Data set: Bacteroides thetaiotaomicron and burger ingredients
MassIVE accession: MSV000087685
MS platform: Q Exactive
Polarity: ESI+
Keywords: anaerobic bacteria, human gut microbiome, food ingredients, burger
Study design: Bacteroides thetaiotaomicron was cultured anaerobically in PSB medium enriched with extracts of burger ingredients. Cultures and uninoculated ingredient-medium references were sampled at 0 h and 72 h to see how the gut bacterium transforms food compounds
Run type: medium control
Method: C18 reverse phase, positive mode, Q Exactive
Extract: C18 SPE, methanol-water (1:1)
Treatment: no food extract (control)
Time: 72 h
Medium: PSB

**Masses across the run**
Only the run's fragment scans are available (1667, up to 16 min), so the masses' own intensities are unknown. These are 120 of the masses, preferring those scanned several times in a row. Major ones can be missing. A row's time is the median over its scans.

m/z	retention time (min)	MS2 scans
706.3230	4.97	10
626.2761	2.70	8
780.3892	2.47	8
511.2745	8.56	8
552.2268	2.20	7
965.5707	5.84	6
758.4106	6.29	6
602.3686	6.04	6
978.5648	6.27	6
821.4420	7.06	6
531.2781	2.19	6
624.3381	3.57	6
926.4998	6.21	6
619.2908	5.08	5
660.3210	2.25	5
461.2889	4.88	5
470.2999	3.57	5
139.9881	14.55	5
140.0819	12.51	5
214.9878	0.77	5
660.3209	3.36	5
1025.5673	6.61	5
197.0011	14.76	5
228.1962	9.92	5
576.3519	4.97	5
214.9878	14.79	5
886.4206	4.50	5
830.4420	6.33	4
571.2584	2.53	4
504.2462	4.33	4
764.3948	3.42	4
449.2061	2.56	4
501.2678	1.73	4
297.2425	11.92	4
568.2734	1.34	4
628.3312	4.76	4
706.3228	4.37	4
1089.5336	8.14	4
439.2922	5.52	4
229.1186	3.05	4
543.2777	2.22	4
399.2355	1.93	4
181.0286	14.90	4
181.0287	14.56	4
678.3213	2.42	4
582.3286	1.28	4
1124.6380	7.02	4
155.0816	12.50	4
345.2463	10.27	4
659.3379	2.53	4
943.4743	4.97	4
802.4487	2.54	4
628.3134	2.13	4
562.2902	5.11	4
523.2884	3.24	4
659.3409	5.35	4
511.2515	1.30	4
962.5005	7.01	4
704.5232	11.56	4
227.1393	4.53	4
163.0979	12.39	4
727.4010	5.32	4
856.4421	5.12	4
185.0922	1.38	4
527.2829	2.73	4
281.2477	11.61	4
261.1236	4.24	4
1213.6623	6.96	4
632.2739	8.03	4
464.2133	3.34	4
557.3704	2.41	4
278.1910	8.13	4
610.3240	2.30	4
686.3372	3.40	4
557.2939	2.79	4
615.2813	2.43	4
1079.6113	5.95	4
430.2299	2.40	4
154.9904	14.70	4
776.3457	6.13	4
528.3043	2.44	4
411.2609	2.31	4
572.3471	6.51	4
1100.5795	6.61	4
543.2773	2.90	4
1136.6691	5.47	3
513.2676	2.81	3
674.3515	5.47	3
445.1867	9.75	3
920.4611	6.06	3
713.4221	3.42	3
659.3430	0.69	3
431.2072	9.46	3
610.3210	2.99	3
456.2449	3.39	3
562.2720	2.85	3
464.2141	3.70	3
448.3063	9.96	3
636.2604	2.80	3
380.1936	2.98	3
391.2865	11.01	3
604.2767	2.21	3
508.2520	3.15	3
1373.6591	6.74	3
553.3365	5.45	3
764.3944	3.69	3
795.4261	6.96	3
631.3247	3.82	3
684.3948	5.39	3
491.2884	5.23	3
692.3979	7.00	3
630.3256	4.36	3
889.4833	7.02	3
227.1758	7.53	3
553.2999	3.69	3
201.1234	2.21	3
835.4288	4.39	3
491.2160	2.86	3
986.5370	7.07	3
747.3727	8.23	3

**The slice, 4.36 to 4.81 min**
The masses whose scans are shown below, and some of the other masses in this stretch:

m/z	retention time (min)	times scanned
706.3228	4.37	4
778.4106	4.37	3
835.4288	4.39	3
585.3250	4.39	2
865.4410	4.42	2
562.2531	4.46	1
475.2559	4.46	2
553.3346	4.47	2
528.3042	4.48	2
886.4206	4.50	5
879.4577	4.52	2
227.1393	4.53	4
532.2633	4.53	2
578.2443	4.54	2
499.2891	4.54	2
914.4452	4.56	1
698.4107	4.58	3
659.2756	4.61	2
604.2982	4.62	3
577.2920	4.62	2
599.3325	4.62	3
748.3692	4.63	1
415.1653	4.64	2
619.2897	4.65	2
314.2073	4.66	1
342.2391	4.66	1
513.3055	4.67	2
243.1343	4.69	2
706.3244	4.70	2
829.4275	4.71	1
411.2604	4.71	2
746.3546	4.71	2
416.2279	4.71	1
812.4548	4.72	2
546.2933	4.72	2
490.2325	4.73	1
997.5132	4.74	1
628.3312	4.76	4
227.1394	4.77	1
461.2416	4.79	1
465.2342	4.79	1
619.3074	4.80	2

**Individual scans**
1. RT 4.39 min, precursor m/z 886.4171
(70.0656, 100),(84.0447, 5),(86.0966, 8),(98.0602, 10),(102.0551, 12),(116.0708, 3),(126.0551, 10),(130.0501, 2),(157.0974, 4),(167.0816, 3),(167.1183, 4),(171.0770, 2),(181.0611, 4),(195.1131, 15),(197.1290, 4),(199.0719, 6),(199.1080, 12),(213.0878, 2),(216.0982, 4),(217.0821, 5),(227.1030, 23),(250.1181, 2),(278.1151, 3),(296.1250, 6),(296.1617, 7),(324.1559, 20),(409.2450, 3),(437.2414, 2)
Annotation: Low-mass fragments fit 126.0551 C6H8NO2+, 102.0551 C4H8NO2+, 98.0602 C5H8NO+, 86.0966 C5H12N+, 70.0656 C4H8N+. Formula: undetermined. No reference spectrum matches.

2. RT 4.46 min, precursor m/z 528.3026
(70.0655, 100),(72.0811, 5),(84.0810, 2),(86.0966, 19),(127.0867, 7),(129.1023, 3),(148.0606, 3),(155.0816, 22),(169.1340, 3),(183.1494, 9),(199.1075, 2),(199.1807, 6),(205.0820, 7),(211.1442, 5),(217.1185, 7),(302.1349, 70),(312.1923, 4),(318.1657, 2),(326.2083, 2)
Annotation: Ion C24H42N5O8+, likely [M+H]+ of C24H41N5O8; structure open. (p = 0.92). Class: Polypeptides. A better scan would help confirm this.
Peaks: 302.1349 C12H20N3O6+ | 217.1185 C9H17N2O4+ | 211.1442 C11H19N2O2+ | 205.0820 C7H13N2O5+ | 199.1807 C11H23N2O+ | 183.1494 C10H19N2O+ | 155.0816 C7H11N2O2+ | 127.0867 C6H11N2O+ | 86.0966 C5H12N+ | 72.0811 C4H10N+ | 70.0655 C4H8N+

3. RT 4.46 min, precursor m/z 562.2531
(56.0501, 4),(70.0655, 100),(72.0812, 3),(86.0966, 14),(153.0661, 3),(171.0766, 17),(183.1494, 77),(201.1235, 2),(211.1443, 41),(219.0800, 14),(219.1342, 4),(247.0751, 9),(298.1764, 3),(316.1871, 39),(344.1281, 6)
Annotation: Ion C23H40N5O9S+, likely [M+H]+ of C23H39N5O9S; structure open. (p = 0.81). Class: Polypeptides.
Peaks: 344.1281 C14H22N3O5S+ | 316.1871 C14H26N3O5+ | 219.1342 C9H19N2O4+ | 211.1443 C11H19N2O2+ | 183.1494 C10H19N2O+ | 171.0766 C7H11N2O3+ | 86.0966 C5H12N+ | 70.0655 C4H8N+ | 56.0501 C3H6N+
Chance of each structure for C23H39N5O9S [M+H]+: CSCCC(NC(=O)C(N)CC(=O)O)C(=O)N1CCCC1C(=O)NC(CC(C)C)C(=O)NC(CO)C(=O)O (in silico): 11% | none of these: 89%

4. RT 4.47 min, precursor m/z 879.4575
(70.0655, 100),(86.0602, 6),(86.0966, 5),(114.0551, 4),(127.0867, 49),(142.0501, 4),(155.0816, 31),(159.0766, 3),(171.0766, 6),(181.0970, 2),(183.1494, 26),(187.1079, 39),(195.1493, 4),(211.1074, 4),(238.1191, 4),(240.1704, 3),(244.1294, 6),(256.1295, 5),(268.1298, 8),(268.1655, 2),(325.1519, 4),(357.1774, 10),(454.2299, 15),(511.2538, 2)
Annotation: Ion formula probably C39H63N10O13+. (p = 0.66).
Peaks: 256.1295 C11H18N3O4+ | 244.1294 C10H18N3O4+ | 238.1191 C11H16N3O3+ | 187.1079 C8H15N2O3+ | 183.1494 C10H19N2O+ | 171.0766 C7H11N2O3+ | 155.0816 C7H11N2O2+ | 127.0867 C6H11N2O+ | 114.0551 C5H8NO2+ | 86.0966 C5H12N+ | 86.0602 C4H8NO+ | 70.0655 C4H8N+

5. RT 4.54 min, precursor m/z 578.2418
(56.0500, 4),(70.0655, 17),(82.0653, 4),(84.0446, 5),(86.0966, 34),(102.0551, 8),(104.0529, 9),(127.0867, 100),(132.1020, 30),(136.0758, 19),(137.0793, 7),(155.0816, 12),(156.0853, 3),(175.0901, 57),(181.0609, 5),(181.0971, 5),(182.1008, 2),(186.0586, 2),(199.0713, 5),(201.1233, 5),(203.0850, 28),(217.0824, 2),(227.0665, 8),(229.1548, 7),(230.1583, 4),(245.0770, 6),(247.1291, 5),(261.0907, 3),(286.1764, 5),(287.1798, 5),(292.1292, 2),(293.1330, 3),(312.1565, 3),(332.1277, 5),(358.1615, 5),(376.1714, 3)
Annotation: Low-mass fragments fit 155.0816 C7H11N2O2+, 136.0758 C8H10NO+, 132.1020 C6H14NO2+, 127.0867 C6H11N2O+, 102.0551 C4H8NO2+, 86.0966 C5H12N+, 84.0446 C4H6NO+, 70.0655 C4H8N+. Formula: undetermined. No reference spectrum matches.

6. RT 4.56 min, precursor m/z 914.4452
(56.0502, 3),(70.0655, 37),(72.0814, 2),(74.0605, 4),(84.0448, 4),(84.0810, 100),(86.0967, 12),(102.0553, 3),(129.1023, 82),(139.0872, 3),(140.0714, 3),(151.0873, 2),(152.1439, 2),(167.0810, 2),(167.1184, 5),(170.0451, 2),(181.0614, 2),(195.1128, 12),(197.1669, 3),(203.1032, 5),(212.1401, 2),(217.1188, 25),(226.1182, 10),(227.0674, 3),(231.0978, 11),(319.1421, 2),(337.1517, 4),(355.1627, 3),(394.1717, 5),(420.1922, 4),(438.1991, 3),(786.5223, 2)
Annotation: Low-mass fragments fit 167.1184 C9H15N2O+, 129.1023 C6H13N2O+, 86.0967 C5H12N+, 84.0810 C5H10N+, 70.0655 C4H8N+. Formula: undetermined. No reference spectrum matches.

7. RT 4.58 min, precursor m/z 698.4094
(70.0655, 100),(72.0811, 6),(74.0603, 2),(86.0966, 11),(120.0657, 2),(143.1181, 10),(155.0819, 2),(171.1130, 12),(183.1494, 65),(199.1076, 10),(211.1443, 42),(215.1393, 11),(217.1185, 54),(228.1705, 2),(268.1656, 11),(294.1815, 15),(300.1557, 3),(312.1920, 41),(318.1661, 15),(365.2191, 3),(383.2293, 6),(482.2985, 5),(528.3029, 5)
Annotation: Ion C32H56N7O10+, likely [M+H]+ of C32H55N7O10; structure open. (p = 0.84).
Peaks: 528.3029 C24H42N5O8+ | 482.2985 C23H40N5O6+ | 318.1661 C13H24N3O6+ | 312.1920 C15H26N3O4+ | 294.1815 C15H24N3O3+ | 268.1656 C13H22N3O3+ | 217.1185 C9H17N2O4+ | 215.1393 C10H19N2O3+ | 211.1443 C11H19N2O2+ | 199.1076 C9H15N2O3+ | 183.1494 C10H19N2O+ | 171.1130 C8H15N2O2+ | 143.1181 C7H15N2O+ | 86.0966 C5H12N+ | 72.0811 C4H10N+ | 70.0655 C4H8N+

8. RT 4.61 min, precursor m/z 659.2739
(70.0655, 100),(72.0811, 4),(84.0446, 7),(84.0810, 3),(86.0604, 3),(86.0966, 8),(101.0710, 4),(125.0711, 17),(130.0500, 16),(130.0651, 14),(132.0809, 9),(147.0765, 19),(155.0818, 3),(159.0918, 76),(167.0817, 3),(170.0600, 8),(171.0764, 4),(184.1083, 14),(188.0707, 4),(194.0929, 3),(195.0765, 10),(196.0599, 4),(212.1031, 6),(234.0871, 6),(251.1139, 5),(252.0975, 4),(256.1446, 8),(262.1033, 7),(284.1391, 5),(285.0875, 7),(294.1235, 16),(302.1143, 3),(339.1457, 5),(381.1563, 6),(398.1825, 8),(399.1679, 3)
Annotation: Ion formula probably C27H43N6O11S+. The call may need more than this one scan. (p = 0.53).
Peaks: 381.1563 C12H25N6O6S+ | 262.1033 C9H16N3O6+ | 252.0975 C11H14N3O4+ | 251.1139 C11H15N4O3+ | 234.0871 C11H12N3O3+ | 212.1031 C9H14N3O3+ | 195.0765 C9H11N2O3+ | 184.1083 C8H14N3O2+ | 159.0918 C10H11N2+ | 147.0765 C5H11N2O3+ | 132.0809 C9H10N+ | 130.0651 C9H8N+ | 130.0500 C5H8NO3+ | 125.0711 C6H9N2O+ | 101.0710 C4H9N2O+ | 86.0966 C5H12N+ | 84.0446 C4H6NO+ | 72.0811 C4H10N+ | 70.0655 C4H8N+

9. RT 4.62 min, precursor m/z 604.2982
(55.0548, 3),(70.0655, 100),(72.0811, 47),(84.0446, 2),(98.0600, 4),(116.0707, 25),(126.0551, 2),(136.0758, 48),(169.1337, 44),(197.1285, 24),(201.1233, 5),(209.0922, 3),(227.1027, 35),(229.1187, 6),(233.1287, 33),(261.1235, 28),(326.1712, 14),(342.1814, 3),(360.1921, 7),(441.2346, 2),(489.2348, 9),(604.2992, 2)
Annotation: [M+H]+ of C29H41N5O9; a weak lead is beta-casochemotide-1, CC(C)C(NC(=O)C1CCCN1C(=O)C(N)Cc1ccc(O)cc1)C(=O)NC(CCC(=O)O)C(=O)N1CCCC1C(=O)O or something close to it. (p = 0.53). Class: Polypeptides.
Peaks: 604.2992 C29H42N5O9+ precursor | 489.2348 C24H33N4O7+ | 360.1921 C19H26N3O4+ | 326.1712 C15H24N3O5+ | 261.1235 C14H17N2O3+ | 233.1287 C13H17N2O2+ | 229.1187 C10H17N2O4+ | 227.1027 C10H15N2O4+ | 201.1233 C9H17N2O3+ | 197.1285 C10H17N2O2+ | 169.1337 C9H17N2O+ | 136.0758 C8H10NO+ | 116.0707 C5H10NO2+ | 72.0811 C4H10N+ | 70.0655 C4H8N+
Chance of each structure for C29H41N5O9 [M+H]+: beta-casochemotide-1, CC(C)C(NC(=O)C1CCCN1C(=O)C(N)Cc1ccc(O)cc1)C(=O)NC(CCC(=O)O)C(=O)N1CCCC1C(=O)O: 50% | none of these: 50%

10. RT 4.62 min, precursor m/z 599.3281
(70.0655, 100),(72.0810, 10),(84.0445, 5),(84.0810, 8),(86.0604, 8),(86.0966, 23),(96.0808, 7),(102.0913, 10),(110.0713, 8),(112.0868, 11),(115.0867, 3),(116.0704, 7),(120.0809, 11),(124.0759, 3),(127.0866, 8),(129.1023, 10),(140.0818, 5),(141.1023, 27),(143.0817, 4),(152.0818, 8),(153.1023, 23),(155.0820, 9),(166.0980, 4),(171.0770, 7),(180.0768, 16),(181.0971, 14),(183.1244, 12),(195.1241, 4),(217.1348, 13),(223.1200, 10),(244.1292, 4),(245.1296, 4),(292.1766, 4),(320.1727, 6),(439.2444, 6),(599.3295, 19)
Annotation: Low-mass fragments fit 171.0770 C7H11N2O3+, 155.0820 C7H11N2O2+, 153.1023 C8H13N2O+, 152.0818 C7H10N3O+, 141.1023 C7H13N2O+, 129.1023 C6H13N2O+, 127.0866 C6H11N2O+, 120.0809 C8H10N+, 116.0704 C5H10NO2+, 112.0868 C5H10N3+, 110.0713 C5H8N3+, 102.0913 C5H12NO+, 96.0808 C6H10N+, 86.0966 C5H12N+, 86.0604 C4H8NO+, 84.0810 C5H10N+, 84.0445 C4H6NO+, 72.0810 C4H10N+, 70.0655 C4H8N+. Formula: undetermined. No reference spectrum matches.

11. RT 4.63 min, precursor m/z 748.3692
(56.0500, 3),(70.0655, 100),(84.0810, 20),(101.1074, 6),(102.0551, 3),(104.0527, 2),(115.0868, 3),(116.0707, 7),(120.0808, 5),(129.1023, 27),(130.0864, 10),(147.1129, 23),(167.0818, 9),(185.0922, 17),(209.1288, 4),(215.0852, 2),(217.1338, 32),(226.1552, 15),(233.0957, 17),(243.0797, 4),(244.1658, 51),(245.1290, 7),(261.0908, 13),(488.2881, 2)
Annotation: [M+H]+ of C35H53N7O9S; probably CSCCC(NC(=O)C(N)CCC(=O)O)C(=O)N1CCCC1C(=O)NC(Cc1ccccc1)C(=O)N1CCCC1C(=O)NC(CCCCN)C(=O)O or a near isomer. (p = 0.78). Class: Polypeptides.
Peaks: 245.1290 C14H17N2O2+ | 244.1658 C11H22N3O3+ | 226.1552 C11H20N3O2+ | 217.1338 C13H17N2O+ | 209.1288 C11H17N2O2+ | 185.0922 C8H13N2O3+ | 167.0818 C8H11N2O2+ | 147.1129 C6H15N2O2+ | 130.0864 C6H12NO2+ | 129.1023 C6H13N2O+ | 120.0808 C8H10N+ | 116.0707 C5H10NO2+ | 101.1074 C5H13N2+ | 84.0810 C5H10N+ | 70.0655 C4H8N+

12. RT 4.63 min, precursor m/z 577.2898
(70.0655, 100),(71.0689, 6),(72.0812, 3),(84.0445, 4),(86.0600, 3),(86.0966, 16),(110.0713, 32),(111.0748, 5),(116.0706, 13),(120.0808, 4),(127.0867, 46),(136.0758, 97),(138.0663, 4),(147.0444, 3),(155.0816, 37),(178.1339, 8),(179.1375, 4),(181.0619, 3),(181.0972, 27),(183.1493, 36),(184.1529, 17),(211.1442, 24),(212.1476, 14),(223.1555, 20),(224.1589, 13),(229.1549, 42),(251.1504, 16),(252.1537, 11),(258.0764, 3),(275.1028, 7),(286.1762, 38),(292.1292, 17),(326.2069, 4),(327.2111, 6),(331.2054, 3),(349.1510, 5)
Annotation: Ion formula probably C27H39N6O8+. The selected precursor is its M+2 isotope peak. (p = 0.71)

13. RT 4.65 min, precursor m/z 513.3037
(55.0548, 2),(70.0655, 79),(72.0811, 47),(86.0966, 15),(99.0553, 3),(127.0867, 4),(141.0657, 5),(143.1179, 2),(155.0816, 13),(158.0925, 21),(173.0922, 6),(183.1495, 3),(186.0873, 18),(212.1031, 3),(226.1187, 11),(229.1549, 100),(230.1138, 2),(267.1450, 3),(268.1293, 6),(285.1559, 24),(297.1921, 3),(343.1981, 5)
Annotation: Ion formula probably C23H41N6O7+. (p = 0.59).
Peaks: 343.1981 C15H27N4O5+ | 285.1559 C12H21N4O4+ | 268.1293 C12H18N3O4+ | 229.1549 C11H21N2O3+ | 226.1187 C10H16N3O3+ | 186.0873 C7H12N3O3+ | 173.0922 C7H13N2O3+ | 158.0925 C6H12N3O2+ | 155.0816 C7H11N2O2+ | 141.0657 C6H9N2O2+ | 127.0867 C6H11N2O+ | 86.0966 C5H12N+ | 72.0811 C4H10N+ | 70.0655 C4H8N+

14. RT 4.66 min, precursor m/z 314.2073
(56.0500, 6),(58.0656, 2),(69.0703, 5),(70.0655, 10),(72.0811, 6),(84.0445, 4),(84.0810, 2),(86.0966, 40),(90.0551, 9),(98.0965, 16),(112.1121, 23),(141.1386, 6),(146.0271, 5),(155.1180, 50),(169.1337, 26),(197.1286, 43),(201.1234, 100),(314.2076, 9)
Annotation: Ion C15H28N3O4+, likely [M+H]+ of C15H27N3O4; structure open. (p = 0.78). Class: Carboxylic acids and derivatives.
Peaks: 314.2076 C15H28N3O4+ precursor | 201.1234 C9H17N2O3+ | 197.1286 C10H17N2O2+ | 169.1337 C9H17N2O+ | 155.1180 C8H15N2O+ | 141.1386 C8H17N2+ | 112.1121 C7H14N+ | 98.0965 C6H12N+ | 90.0551 C3H8NO2+ | 86.0966 C5H12N+ | 84.0445 C4H6NO+ | 72.0811 C4H10N+ | 70.0655 C4H8N+ | 69.0703 C5H9+ | 56.0500 C3H6N+

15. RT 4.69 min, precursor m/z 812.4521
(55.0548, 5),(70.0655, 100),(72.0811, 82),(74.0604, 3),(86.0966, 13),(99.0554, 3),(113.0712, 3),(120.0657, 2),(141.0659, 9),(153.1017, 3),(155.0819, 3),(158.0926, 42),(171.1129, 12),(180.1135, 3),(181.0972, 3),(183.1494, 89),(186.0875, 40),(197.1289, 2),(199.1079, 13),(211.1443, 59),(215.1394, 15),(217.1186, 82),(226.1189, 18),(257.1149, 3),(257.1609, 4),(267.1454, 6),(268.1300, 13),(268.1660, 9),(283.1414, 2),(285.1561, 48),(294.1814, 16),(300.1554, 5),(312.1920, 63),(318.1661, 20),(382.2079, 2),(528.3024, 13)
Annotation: Ion formula probably C36H62N9O12+. (p = 0.74).
Peaks: 318.1661 C13H24N3O6+ | 312.1920 C15H26N3O4+ | 300.1554 C13H22N3O5+ | 294.1814 C15H24N3O3+ | 285.1561 C12H21N4O4+ | 268.1660 C13H22N3O3+ | 267.1454 C12H19N4O3+ | 226.1189 C10H16N3O3+ | 217.1186 C9H17N2O4+ | 215.1394 C10H19N2O3+ | 211.1443 C11H19N2O2+ | 199.1079 C9H15N2O3+ | 186.0875 C7H12N3O3+ | 183.1494 C10H19N2O+ | 171.1129 C8H15N2O2+ | 158.0926 C6H12N3O2+ | 141.0659 C6H9N2O2+ | 86.0966 C5H12N+ | 72.0811 C4H10N+ | 70.0655 C4H8N+ | 55.0548 C4H7+

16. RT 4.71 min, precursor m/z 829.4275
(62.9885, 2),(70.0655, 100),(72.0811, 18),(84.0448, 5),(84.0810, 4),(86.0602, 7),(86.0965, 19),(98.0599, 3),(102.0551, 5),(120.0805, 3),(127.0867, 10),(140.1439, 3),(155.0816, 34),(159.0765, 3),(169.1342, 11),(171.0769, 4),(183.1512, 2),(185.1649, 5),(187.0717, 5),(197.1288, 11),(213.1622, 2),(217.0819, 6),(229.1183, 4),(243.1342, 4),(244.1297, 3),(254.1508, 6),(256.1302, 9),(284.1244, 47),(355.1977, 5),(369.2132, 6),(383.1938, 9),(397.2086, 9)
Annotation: Ion formula probably C36H61N8O14+. (p = 0.78).
Peaks: 284.1244 C12H18N3O5+ | 254.1508 C12H20N3O3+ | 243.1342 C11H19N2O4+ | 217.0819 C8H13N2O5+ | 197.1288 C10H17N2O2+ | 187.0717 C7H11N2O4+ | 185.1649 C10H21N2O+ | 169.1342 C9H17N2O+ | 155.0816 C7H11N2O2+ | 127.0867 C6H11N2O+ | 102.0551 C4H8NO2+ | 86.0965 C5H12N+ | 86.0602 C4H8NO+ | 84.0810 C5H10N+ | 84.0448 C4H6NO+ | 72.0811 C4H10N+ | 70.0655 C4H8N+

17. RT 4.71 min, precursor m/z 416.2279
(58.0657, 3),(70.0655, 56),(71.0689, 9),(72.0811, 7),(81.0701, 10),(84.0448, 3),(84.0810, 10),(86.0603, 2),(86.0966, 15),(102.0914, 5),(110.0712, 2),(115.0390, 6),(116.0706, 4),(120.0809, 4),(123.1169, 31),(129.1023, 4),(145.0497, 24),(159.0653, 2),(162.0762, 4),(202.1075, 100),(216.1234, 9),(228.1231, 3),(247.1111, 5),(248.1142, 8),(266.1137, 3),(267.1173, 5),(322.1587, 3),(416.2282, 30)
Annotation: Ion C20H34NO8+, likely [M+H]+ of C20H33NO8; structure open. (p = 0.76).
Peaks: 416.2282 C20H34NO8+ precursor | 216.1234 C10H18NO4+ | 202.1075 C9H16NO4+ | 162.0762 C6H12NO4+ | 145.0497 C6H9O4+ | 123.1169 C9H15+ | 115.0390 C5H7O3+ | 102.0914 C5H12NO+ | 86.0966 C5H12N+ | 84.0810 C5H10N+ | 81.0701 C6H9+ | 72.0811 C4H10N+ | 70.0655 C4H8N+
Chance of each structure for C20H33NO8 [M+H]+: COC(=O)CCC(=O)OC1CC(C)(C)N(CCOC(=O)CCC(=O)O)C(C)(C)C1 (in silico): 18% | none of these: 82%

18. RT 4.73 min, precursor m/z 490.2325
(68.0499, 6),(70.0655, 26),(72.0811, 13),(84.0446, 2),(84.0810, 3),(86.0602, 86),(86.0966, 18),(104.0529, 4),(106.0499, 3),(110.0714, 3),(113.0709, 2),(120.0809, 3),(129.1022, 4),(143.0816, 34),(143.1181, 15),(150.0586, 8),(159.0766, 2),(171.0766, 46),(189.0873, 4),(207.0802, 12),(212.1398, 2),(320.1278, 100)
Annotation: Ion formula probably C20H36N5O7S+. (p = 0.57).
Peaks: 320.1278 C12H22N3O5S+ | 189.0873 C7H13N2O4+ | 171.0766 C7H11N2O3+ | 150.0586 C5H12NO2S+ | 143.1181 C7H15N2O+ | 143.0816 C6H11N2O2+ | 129.1022 C6H13N2O+ | 86.0966 C5H12N+ | 86.0602 C4H8NO+ | 72.0811 C4H10N+ | 70.0655 C4H8N+ | 68.0499 C4H6N+

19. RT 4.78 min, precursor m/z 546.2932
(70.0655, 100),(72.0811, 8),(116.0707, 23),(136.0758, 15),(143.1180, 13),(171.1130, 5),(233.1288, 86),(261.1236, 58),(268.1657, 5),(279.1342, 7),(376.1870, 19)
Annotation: [M+H]+ of C27H39N5O7; a weak lead is CC(N)C(=O)NC(C(=O)N1CCCC1C(=O)NC(Cc1ccc(O)cc1)C(=O)N1CCCC1C(=O)O)C(C)C or something close to it. (p = 0.58). Class: Polypeptides.
Peaks: 376.1870 C19H26N3O5+ | 279.1342 C14H19N2O4+ | 268.1657 C13H22N3O3+ | 261.1236 C14H17N2O3+ | 233.1288 C13H17N2O2+ | 171.1130 C8H15N2O2+ | 143.1180 C7H15N2O+ | 136.0758 C8H10NO+ | 116.0707 C5H10NO2+ | 72.0811 C4H10N+ | 70.0655 C4H8N+

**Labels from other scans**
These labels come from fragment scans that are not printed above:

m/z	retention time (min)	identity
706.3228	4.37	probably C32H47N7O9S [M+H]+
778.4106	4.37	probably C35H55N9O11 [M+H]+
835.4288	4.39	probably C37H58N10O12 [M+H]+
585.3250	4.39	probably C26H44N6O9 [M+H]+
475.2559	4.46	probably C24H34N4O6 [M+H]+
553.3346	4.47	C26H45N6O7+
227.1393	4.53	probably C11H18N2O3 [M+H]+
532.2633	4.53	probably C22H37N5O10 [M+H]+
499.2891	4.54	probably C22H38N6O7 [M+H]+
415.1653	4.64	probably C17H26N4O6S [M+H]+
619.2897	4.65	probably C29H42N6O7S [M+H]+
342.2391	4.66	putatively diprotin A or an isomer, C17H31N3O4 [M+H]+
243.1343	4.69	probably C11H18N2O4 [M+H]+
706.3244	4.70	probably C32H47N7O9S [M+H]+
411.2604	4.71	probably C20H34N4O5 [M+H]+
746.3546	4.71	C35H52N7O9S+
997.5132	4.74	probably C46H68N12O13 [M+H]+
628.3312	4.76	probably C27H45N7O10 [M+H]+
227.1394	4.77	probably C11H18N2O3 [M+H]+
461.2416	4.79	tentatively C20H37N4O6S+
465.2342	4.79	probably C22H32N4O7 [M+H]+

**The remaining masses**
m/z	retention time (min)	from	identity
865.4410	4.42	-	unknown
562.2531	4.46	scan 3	probably C23H39N5O9S [M+H]+
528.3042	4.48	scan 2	probably C24H41N5O8 [M+H]+
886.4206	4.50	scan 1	unknown
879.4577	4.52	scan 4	tentatively C39H63N10O13+
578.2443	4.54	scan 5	unknown
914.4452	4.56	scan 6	unknown
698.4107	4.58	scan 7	probably C32H55N7O10 [M+H]+
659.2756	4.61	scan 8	tentatively C27H43N6O11S+
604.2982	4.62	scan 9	tentatively beta-casochemotide-1 or an isomer, C29H41N5O9 [M+H]+
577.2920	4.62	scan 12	perhaps an isotope peak of C27H39N6O8+
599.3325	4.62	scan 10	unknown
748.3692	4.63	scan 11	likely CSCCC(NC(=O)C(N)CCC(=O)O)C(=O)N1CCCC1C(=O)NC(Cc1ccccc1)C(=O)N1CCCC1C(=O)NC(CCCCN)C(=O)O or an isomer, C35H53N7O9S [M+H]+
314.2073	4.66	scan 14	probably C15H27N3O4 [M+H]+
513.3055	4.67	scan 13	tentatively C23H41N6O7+
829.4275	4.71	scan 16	tentatively C36H61N8O14+
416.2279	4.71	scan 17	probably C20H33NO8 [M+H]+
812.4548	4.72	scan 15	tentatively C36H62N9O12+
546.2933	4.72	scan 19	tentatively CC(N)C(=O)NC(C(=O)N1CCCC1C(=O)NC(Cc1ccc(O)cc1)C(=O)N1CCCC1C(=O)O)C(C)C or an isomer, C27H39N5O7 [M+H]+
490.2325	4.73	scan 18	tentatively C20H36N5O7S+
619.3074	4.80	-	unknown